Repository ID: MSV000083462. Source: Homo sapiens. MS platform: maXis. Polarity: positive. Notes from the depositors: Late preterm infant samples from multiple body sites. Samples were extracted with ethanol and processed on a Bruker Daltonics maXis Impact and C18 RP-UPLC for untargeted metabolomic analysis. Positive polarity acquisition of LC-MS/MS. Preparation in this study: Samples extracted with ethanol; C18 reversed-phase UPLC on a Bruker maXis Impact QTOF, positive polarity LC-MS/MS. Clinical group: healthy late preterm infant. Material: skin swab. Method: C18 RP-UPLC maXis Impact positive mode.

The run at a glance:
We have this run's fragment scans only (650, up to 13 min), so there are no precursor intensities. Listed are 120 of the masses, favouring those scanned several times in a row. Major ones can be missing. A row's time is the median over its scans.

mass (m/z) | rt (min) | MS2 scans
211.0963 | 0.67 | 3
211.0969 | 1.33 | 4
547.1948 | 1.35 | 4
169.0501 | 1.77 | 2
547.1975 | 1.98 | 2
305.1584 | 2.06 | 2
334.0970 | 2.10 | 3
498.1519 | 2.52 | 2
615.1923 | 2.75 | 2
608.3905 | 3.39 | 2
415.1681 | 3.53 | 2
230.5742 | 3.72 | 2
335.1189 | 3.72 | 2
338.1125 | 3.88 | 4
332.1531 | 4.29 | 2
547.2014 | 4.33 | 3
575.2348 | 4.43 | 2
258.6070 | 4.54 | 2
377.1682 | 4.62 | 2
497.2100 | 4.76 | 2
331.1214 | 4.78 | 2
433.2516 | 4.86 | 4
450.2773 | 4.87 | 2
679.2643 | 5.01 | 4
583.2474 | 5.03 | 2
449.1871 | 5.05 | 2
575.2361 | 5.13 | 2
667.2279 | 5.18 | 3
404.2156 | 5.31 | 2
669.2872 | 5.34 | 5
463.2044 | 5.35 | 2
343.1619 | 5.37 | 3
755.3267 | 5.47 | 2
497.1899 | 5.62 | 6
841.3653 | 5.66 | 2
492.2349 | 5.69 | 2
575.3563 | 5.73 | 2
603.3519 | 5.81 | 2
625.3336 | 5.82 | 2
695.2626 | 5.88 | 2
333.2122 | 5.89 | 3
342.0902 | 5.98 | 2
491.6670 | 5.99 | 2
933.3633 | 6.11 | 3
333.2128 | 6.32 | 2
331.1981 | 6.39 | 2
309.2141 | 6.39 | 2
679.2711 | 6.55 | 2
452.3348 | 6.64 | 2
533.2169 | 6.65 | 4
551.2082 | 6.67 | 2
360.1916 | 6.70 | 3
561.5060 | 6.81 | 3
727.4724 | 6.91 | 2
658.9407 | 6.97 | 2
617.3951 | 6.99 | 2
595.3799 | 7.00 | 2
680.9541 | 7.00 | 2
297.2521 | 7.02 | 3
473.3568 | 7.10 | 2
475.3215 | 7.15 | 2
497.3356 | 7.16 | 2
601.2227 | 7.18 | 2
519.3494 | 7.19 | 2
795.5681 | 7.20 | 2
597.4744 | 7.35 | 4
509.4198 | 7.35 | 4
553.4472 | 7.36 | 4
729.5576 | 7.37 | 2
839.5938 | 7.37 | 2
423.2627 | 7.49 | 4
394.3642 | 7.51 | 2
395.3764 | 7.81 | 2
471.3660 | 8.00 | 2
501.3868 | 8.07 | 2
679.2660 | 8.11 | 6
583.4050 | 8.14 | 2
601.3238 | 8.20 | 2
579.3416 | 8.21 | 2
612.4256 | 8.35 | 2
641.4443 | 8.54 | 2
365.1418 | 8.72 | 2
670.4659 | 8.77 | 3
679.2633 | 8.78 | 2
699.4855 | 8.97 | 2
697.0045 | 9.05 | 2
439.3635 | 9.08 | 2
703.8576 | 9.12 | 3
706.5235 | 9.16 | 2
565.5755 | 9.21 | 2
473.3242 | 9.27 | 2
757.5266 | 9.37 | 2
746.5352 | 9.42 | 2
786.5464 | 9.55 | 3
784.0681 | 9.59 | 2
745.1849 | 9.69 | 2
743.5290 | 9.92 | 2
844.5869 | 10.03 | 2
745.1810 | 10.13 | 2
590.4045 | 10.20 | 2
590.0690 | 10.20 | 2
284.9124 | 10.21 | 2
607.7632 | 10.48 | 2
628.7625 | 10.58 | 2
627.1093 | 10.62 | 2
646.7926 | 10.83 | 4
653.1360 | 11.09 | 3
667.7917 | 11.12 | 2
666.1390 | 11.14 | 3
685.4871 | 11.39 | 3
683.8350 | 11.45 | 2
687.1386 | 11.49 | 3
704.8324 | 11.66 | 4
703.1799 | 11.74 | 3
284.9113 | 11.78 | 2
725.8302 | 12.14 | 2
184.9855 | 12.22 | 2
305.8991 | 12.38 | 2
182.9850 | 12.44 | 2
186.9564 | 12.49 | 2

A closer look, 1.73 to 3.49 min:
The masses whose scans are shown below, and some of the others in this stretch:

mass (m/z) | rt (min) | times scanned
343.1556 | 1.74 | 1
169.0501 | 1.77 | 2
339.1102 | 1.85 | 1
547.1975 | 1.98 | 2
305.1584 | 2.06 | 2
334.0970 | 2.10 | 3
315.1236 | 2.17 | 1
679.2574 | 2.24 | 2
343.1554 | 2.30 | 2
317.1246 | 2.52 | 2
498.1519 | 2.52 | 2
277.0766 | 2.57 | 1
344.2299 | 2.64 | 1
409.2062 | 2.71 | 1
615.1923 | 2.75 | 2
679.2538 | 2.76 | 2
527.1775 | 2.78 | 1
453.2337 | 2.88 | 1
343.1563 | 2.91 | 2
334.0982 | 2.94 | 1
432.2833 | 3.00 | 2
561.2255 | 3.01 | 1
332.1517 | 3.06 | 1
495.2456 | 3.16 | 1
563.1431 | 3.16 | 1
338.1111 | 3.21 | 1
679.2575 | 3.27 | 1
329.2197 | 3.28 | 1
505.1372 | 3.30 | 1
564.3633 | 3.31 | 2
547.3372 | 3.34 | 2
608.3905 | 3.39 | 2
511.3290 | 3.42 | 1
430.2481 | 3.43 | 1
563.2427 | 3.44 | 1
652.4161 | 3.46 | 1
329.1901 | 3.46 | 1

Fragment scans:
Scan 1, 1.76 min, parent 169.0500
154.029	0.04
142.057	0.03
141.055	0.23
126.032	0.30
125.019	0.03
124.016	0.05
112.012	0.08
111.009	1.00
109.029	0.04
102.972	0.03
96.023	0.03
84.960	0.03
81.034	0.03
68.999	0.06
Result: [M+H]+ of C8H8O4; best candidate, uncertain: 2,6-Dimethoxyquinone, COC1=CC(=O)C=C(OC)C1=O. Class: Organooxygen compounds.
Structure candidates for C8H8O4 [M+H]+, most likely first: 2,6-Dimethoxyquinone, COC1=CC(=O)C=C(OC)C1=O: 0.60; 2,5-Dimethoxy-1,4-benzoquinone, COC1=CC(=O)C(OC)=CC1=O: 0.14; 4,5-dimethoxycyclohexa-3,5-diene-1,2-dione, COC1=CC(=O)C(=O)C=C1OC: 0.05; 3,5-dimethoxycyclohexa-3,5-diene-1,2-dione, COC1=CC(=O)C(=O)C(OC)=C1: 0.04; not listed: 0.17
Peak formulas, by exact mass: 111.009 C5H3O3+ loss of C3H6O; 141.055 C7H9O3+ loss of CO

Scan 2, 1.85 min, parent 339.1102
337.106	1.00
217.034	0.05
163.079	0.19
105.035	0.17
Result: [M+Na]+ of C18H18O5; best candidate, uncertain: Diethylene glycol dibenzoate, O=C(OCCOCCOC(=O)c1ccccc1)c1ccccc1. The selected precursor is its M+2 isotope peak.

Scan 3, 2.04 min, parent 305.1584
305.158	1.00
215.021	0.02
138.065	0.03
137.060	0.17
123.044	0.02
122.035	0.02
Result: Likely Hexaethylene glycol, OCCOCCOCCOCCOCCOCCO (C12H26O7, [M+Na]+). This ion alone may not settle the call.
Peak formulas, by exact mass: 123.044 C7H7O2+; 137.060 C8H9O2+; 305.158 precursor

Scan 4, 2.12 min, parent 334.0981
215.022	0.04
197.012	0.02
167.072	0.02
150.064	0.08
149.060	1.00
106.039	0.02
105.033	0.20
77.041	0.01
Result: Unassigned.

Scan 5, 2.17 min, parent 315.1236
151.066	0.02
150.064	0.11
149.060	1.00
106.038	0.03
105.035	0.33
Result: [M+H]+ of C18H18O5; best candidate, uncertain: Diethylene glycol dibenzoate, O=C(OCCOCCOC(=O)c1ccccc1)c1ccccc1.
Structure candidates for C18H18O5 [M+H]+, most likely first: Diethylene glycol dibenzoate, O=C(OCCOCCOC(=O)c1ccccc1)c1ccccc1: 0.56; not listed: 0.44
Peak formulas, by exact mass: 105.035 C7H5O+; 149.060 C9H9O2+

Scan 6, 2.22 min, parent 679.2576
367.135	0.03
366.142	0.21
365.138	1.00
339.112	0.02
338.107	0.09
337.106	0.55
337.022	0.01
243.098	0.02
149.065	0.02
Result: Candidate ion formulas, none certain: C31H44NaO15+ 0.14.

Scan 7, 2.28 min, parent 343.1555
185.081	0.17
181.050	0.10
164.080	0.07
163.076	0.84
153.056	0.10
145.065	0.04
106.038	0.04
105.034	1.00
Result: [M+H]+ of C20H22O5; best candidate, uncertain: Di(propylene glycol) dibenzoate, CC(COCC(C)OC(=O)c1ccccc1)OC(=O)c1ccccc1. Class: Benzene and substituted derivatives.
Structure candidates for C20H22O5 [M+H]+, most likely first: Di(propylene glycol) dibenzoate, CC(COCC(C)OC(=O)c1ccccc1)OC(=O)c1ccccc1: 0.59; 2-(2-benzoyloxypropoxy)propyl benzoate, CC(COC(=O)c1ccccc1)OCC(C)OC(=O)c1ccccc1: 0.11; 3-(3-benzoyloxypropoxy)propyl benzoate, O=C(OCCCOCCCOC(=O)c1ccccc1)c1ccccc1: 0.10; 2-(1-benzoyloxypropan-2-yloxy)propyl benzoate, CC(COC(=O)c1ccccc1)OC(C)COC(=O)c1ccccc1: 0.09; not listed: 0.11
Peak formulas, by exact mass: 105.034 C7H5O+; 153.056 C8H9O3+; 163.076 C10H11O2+; 181.050 C9H9O4+; 185.081 C9H13O4+

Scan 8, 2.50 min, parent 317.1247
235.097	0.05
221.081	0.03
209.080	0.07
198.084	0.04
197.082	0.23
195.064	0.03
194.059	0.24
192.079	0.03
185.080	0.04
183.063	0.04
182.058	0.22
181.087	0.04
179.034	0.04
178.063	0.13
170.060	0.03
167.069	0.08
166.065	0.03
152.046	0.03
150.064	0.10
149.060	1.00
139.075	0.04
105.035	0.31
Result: C14H21O8+; most likely C14H20O8 as [M+H]+. No structure assigned. A better scan would help confirm this.
Peak formulas, by exact mass: 105.035 C7H5O+; 149.060 C9H9O2+; 167.069 C9H11O3+; 181.087 C10H13O3+; 185.080 C9H13O4+; 197.082 C10H13O4+; 209.080 C11H13O4+; 235.097 C13H15O4+

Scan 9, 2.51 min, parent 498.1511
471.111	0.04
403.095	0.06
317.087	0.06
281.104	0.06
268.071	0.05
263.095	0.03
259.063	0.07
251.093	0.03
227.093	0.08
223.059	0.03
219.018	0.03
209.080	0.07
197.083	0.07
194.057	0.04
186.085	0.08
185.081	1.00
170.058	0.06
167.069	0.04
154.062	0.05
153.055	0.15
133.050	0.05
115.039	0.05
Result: Ion formula probably C19H29N3NaO9S+. This ion alone may not settle the call.
Peak formulas, by exact mass: 115.039 C5H7O3+; 133.050 C5H9O4+; 153.055 C8H9O3+; 185.081 C9H13O4+

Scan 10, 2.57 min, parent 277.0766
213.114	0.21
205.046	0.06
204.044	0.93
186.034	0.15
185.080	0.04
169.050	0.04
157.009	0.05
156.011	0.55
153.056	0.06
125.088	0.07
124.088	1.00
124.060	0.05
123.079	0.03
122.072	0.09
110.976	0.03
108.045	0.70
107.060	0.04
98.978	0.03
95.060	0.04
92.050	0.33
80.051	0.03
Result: C12H13N4O2S+; most likely C12H12N4O2S as [M+H]+. No structure assigned. Class: Benzene and substituted derivatives.
Peak formulas, by exact mass: 92.050 C6H6N+; 108.045 C6H6NO+; 122.072 C6H8N3+; 124.088 C6H10N3+; 156.011 C6H6NO2S+; 186.034 C6H8N3O2S+ loss of C6H5N; 213.114 C12H13N4+ loss of O2S

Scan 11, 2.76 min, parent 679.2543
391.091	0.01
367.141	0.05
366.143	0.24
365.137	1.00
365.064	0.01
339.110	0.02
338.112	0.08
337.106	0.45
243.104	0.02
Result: Candidate ion formulas, none certain: C40H39O10+ 0.19; C33H43O15+ 0.14.

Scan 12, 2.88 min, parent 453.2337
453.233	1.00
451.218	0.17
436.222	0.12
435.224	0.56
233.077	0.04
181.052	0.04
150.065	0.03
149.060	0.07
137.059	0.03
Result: C19H34N4NaO7+; most likely C19H34N4O7 as [M+Na]+. No structure assigned. This ion alone may not settle the call.
Peak formulas, by exact mass: 149.060 C9H9O2+; 435.224 C19H32N4NaO6+ loss of H2O; 453.233 precursor

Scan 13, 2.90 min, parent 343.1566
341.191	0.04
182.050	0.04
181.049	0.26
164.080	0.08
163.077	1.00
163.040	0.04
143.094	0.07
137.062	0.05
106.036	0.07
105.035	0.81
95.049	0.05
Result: [M+H]+ of C20H22O5; best candidate, uncertain: Di(propylene glycol) dibenzoate, CC(COCC(C)OC(=O)c1ccccc1)OC(=O)c1ccccc1. Class: Benzene and substituted derivatives.
Structure candidates for C20H22O5 [M+H]+, most likely first: Di(propylene glycol) dibenzoate, CC(COCC(C)OC(=O)c1ccccc1)OC(=O)c1ccccc1: 0.59; 2-(2-benzoyloxypropoxy)propyl benzoate, CC(COC(=O)c1ccccc1)OCC(C)OC(=O)c1ccccc1: 0.11; 3-(3-benzoyloxypropoxy)propyl benzoate, O=C(OCCCOCCCOC(=O)c1ccccc1)c1ccccc1: 0.10; 2-(1-benzoyloxypropan-2-yloxy)propyl benzoate, CC(COC(=O)c1ccccc1)OC(C)COC(=O)c1ccccc1: 0.09; not listed: 0.11
Peak formulas, by exact mass: 95.049 C6H7O+; 105.035 C7H5O+; 137.062 C8H9O2+; 163.040 C9H7O3+; 163.077 C10H11O2+; 181.049 C9H9O4+

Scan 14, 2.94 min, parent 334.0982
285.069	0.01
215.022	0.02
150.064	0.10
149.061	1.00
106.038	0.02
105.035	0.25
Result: Not annotated.

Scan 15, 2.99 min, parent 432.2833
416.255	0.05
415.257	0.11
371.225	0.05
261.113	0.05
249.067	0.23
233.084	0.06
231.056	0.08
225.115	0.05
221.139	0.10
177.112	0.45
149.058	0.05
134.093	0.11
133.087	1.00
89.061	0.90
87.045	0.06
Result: Likely Nonaethylene glycol, OCCOCCOCCOCCOCCOCCOCCOCCOCCO (C18H38O10, [M+NH4]+). Class: Organooxygen compounds.
Structure candidates for C18H38O10 [M+NH4]+, most likely first: Nonaethylene glycol, OCCOCCOCCOCCOCCOCCOCCOCCOCCO: 0.85; not listed: 0.15
Peak formulas, by exact mass: 87.045 C4H7O2+; 89.061 C4H9O2+ (*CCOCCO); 133.087 C6H13O3+ (*CCOCCOCCO); 149.058 C9H9O2+; 177.112 C8H17O4+ (*CCOCCOCCOCCO); 221.139 C10H21O5+ (*CCOCCOCCOCCOCCO); 371.225 C16H35O9+ (*OCCOCCOCCOCCOCCOCCOCCOCCO); 415.257 C18H39O10+ loss of NH3

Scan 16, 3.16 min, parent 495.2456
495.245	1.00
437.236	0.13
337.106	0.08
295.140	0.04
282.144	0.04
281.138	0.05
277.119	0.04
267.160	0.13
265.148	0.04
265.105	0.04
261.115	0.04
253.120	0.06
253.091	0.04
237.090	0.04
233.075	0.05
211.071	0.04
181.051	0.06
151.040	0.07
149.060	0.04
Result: Ion formula probably C20H40NaO12+. A better scan would help confirm this.
Peak formulas, by exact mass: 149.060 C9H9O2+; 151.040 C8H7O3+; 181.051 C9H9O4+; 253.091 C9H17O8+; 261.115 C15H17O4+; 295.140 C12H23O8+; 495.245 precursor

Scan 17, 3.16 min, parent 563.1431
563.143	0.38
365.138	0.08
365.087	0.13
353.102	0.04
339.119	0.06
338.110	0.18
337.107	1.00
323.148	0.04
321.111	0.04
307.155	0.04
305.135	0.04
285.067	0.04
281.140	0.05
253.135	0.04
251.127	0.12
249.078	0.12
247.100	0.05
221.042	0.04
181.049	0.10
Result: [M+Na]+ of C24H28O14; a weak lead is COc1cc(C(=O)OCC2OC(OC(=O)c3cc(OC)c(O)c(OC)c3)C(O)C(O)C2O)cc(OC)c1O or something close to it. Class: Tannins.
Structure candidates for C24H28O14 [M+Na]+, most likely first: COc1cc(C(=O)OCC2OC(OC(=O)c3cc(OC)c(O)c(OC)c3)C(O)C(O)C2O)cc(OC)c1O: 0.34; COc1cc(C(=O)OCC2OC(Oc3c(OC)cc(C(=O)O)cc3OC)C(O)C(O)C2O)cc(OC)c1O: 0.31; not listed: 0.35
Peak formulas, by exact mass: 221.042 C9H10NaO5+; 249.078 C13H13O5+; 281.140 C15H21O5+; 563.143 precursor

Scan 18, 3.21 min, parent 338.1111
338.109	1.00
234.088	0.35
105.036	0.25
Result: [M+Na]+ of C18H18O5; best candidate, uncertain: Diethylene glycol dibenzoate, O=C(OCCOCCOC(=O)c1ccccc1)c1ccccc1. The selected precursor is its M+1 isotope peak.

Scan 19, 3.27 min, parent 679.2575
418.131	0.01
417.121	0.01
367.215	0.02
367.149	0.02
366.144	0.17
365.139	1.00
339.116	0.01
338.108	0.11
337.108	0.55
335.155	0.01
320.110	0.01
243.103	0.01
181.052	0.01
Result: Ion formula probably C38H40NaO10+. This ion alone may not settle the call.

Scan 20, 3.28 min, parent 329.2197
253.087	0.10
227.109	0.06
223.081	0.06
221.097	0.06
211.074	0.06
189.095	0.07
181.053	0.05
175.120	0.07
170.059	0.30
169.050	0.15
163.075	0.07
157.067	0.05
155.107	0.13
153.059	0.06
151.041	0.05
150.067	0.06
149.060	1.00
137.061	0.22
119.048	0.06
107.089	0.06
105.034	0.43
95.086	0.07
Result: C15H29N4O4+; most likely C15H28N4O4 as [M+H]+. No structure assigned. Class: Carboxylic acids and derivatives. A better scan would help confirm this.
Structure candidates for C15H28N4O4 [M+H]+, most likely first: CCCCCC(=O)CCC(=O)NC(CCCNC(=N)N)C(=O)O (in silico): 0.10; CC(C)CCC(=O)CCC(=O)NC(CCCNC(=N)N)C(=O)O (in silico): 0.03; not listed: 0.87
Peak formulas, by exact mass: 95.086 C7H11+; 105.034 C7H5O+; 137.061 C8H9O2+; 149.060 C9H9O2+; 150.067 C7H8N3O+; 155.107 C9H15O2+; 157.067 C11H9O+; 163.075 C10H11O2+; 175.120 C6H15N4O2+

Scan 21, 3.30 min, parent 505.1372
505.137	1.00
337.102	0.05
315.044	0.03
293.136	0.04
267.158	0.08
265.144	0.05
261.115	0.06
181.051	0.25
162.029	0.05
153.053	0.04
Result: C22H26NaO12+; most likely C22H26O12 as [M+Na]+. No structure assigned. Class: Tannins. A better scan would help confirm this.
Structure candidates for C22H26O12 [M+Na]+, most likely first: COc1cc(OC2OC(COC(=O)c3cc(OC)c(O)c(OC)c3)C(O)C(O)C2O)ccc1O: 0.20; 4-Hydroxy-2-methoxyphenol 1-O-(6-O-syringoyl)glucoside, COc1cc(O)ccc1OC1OC(COC(=O)c2cc(OC)c(O)c(OC)c2)C(O)C(O)C1O: 0.18; not listed: 0.62
Peak formulas, by exact mass: 153.053 C6H10NaO3+; 181.051 C9H9O4+; 261.115 C15H17O4+; 337.102 C18H18NaO5+; 505.137 precursor

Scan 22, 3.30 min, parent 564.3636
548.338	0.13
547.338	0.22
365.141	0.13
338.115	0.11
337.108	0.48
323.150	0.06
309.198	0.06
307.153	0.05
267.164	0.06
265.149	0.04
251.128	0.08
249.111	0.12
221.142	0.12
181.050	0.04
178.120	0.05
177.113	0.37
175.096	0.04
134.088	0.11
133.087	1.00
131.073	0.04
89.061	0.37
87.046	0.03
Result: dodecaethylene glycol, OCCOCCOCCOCCOCCOCCOCCOCCOCCOCCOCCOCCO; C24H50O13, [M+NH4]+. No standard was run. Class: Organooxygen compounds.
Structure candidates for C24H50O13 [M+NH4]+, most likely first: dodecaethylene glycol, OCCOCCOCCOCCOCCOCCOCCOCCOCCOCCOCCOCCO: 0.90; not listed: 0.10
Peak formulas, by exact mass: 89.061 C4H9O2+ (*CCOCCO); 133.087 C6H13O3+ (*CCOCCOCCO); 175.096 C8H15O4+; 177.113 C8H17O4+ (*CCOCCOCCOCCO); 249.111 C14H17O4+; 251.128 C14H19O4+; 307.153 C17H23O5+; 547.338 C24H51O13+ loss of NH3

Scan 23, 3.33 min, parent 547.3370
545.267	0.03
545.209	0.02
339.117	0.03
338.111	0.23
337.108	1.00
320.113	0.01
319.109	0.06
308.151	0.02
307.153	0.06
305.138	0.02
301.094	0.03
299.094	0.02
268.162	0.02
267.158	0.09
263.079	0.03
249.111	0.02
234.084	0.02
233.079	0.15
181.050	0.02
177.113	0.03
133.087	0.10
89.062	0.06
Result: Elutes with scan 22, and together they fit one molecule, C24H50O13, as [M+NH4]+ there and [M+H]+ here. The ion is then C24H51O13+.

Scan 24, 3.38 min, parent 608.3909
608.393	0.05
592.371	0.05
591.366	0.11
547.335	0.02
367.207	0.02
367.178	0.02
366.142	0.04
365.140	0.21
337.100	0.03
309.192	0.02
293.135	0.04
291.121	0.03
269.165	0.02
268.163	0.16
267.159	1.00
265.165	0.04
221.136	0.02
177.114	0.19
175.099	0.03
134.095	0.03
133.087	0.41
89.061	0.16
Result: [M+NH4]+ of C26H54O14; best candidate, uncertain: HO-PEG13-OH, OCCOCCOCCOCCOCCOCCOCCOCCOCCOCCOCCOCCOCCO.
Structure candidates for C26H54O14 [M+NH4]+, most likely first: HO-PEG13-OH, OCCOCCOCCOCCOCCOCCOCCOCCOCCOCCOCCOCCOCCO: 0.61; not listed: 0.39
Peak formulas, by exact mass: 89.061 C4H9O2+; 133.087 C6H13O3+; 267.159 C15H23O4+; 591.366 C26H55O14+ loss of NH3; 608.393 precursor

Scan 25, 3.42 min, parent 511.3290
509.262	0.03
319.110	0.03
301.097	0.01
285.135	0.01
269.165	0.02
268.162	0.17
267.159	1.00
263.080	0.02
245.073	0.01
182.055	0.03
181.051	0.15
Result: Composition C26H48NaO8+; not identified further. A better scan would help confirm this.
Peak formulas, by exact mass: 181.051 C9H9O4+

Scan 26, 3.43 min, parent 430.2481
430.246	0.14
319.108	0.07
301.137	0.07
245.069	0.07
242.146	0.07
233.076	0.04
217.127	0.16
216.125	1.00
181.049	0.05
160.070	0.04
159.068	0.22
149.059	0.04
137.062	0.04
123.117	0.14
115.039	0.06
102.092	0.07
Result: Likely COC(=O)CCC(=O)OCCN1C(C)(C)CC(OC(=O)CCC(=O)OC)CC1(C)C (C21H35NO8, [M+H]+).
Structure candidates for C21H35NO8 [M+H]+, most likely first: COC(=O)CCC(=O)OCCN1C(C)(C)CC(OC(=O)CCC(=O)OC)CC1(C)C: 0.76; not listed: 0.24
Peak formulas, by exact mass: 102.092 C5H12NO+; 115.039 C5H7O3+ (*C(=O)CCC(=O)OC); 123.117 C9H15+; 137.062 C8H9O2+; 149.059 C9H9O2+; 181.049 C9H9O4+; 216.125 C10H18NO4+; 245.069 C10H13O7+; 430.246 precursor

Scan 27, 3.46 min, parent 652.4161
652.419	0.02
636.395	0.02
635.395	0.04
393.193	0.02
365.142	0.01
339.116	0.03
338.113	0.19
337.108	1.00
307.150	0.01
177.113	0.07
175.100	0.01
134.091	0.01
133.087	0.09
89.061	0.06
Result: Ion formula probably C28H62NO15+.

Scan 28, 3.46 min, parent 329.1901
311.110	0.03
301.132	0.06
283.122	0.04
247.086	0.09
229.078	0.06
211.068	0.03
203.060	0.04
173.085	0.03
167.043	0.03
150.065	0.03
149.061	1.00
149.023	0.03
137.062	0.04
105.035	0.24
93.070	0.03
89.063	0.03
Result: Candidate ion formulas, none certain: C16H29N2O3S+ 0.18.

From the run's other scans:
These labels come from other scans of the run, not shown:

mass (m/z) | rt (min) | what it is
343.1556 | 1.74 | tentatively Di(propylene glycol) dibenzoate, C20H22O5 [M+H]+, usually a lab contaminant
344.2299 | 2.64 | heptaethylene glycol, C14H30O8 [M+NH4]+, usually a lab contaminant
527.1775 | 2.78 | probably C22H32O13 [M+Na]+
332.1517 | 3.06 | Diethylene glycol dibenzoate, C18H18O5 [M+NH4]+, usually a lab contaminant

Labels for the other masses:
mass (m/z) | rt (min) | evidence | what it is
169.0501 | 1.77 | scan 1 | tentatively 2,6-Dimethoxyquinone, C8H8O4 [M+H]+
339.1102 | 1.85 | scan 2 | perhaps an isotope peak of C18H18NaO5+
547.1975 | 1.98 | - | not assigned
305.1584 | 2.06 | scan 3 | likely Hexaethylene glycol, C12H26O7 [M+Na]+, usually a lab contaminant
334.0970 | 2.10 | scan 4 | not assigned
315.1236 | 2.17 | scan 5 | tentatively Diethylene glycol dibenzoate, C18H18O5 [M+H]+, usually a lab contaminant
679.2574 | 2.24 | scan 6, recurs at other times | not assigned (perhaps background, or a peak's tail)
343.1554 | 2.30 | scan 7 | tentatively Di(propylene glycol) dibenzoate, C20H22O5 [M+H]+, usually a lab contaminant
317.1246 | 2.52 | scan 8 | probably C14H20O8 [M+H]+
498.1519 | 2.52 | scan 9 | tentatively C19H29N3NaO9S+
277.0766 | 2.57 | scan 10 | probably C12H12N4O2S [M+H]+
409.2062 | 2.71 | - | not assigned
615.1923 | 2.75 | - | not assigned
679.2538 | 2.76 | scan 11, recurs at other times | not assigned (perhaps background, or a peak's tail)
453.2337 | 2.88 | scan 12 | probably C19H34N4O7 [M+Na]+
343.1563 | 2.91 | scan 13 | tentatively Di(propylene glycol) dibenzoate, C20H22O5 [M+H]+, usually a lab contaminant
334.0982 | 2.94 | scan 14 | not assigned
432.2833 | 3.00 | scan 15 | likely Nonaethylene glycol, C18H38O10 [M+NH4]+, usually a lab contaminant
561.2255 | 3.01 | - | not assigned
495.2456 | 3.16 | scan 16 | tentatively C20H40NaO12+
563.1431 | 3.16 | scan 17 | tentatively COc1cc(C(=O)OCC2OC(OC(=O)c3cc(OC)c(O)c(OC)c3)C(O)C(O)C2O)cc(OC)c1O or an isomer, C24H28O14 [M+Na]+
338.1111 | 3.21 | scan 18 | perhaps an isotope peak of C18H18NaO5+
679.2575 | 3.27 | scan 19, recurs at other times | tentatively C38H40NaO10+ (perhaps background, or a peak's tail)
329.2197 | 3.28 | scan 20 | probably C15H28N4O4 [M+H]+
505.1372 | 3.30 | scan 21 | probably C22H26O12 [M+Na]+
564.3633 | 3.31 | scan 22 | dodecaethylene glycol, C24H50O13 [M+NH4]+, usually a lab contaminant
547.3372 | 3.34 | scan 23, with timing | probably [M+H]+ of the molecule that gives 564.3633 (dodecaethylene glycol), usually a lab contaminant
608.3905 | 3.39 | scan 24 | tentatively HO-PEG13-OH, C26H54O14 [M+NH4]+, usually a lab contaminant
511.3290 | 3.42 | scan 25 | probably C26H48NaO8+
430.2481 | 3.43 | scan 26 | likely COC(=O)CCC(=O)OCCN1C(C)(C)CC(OC(=O)CCC(=O)OC)CC1(C)C, C21H35NO8 [M+H]+, usually a lab contaminant
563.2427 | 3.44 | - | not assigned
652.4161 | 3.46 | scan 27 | tentatively C28H62NO15+
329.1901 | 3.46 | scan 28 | not assigned

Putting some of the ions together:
- At 3.31 min, 2 masses probably come from one molecule, dodecaethylene glycol (C24H50O13), usually a lab contaminant: 564.3633 [M+NH4]+ and 547.3372 [M+H]+.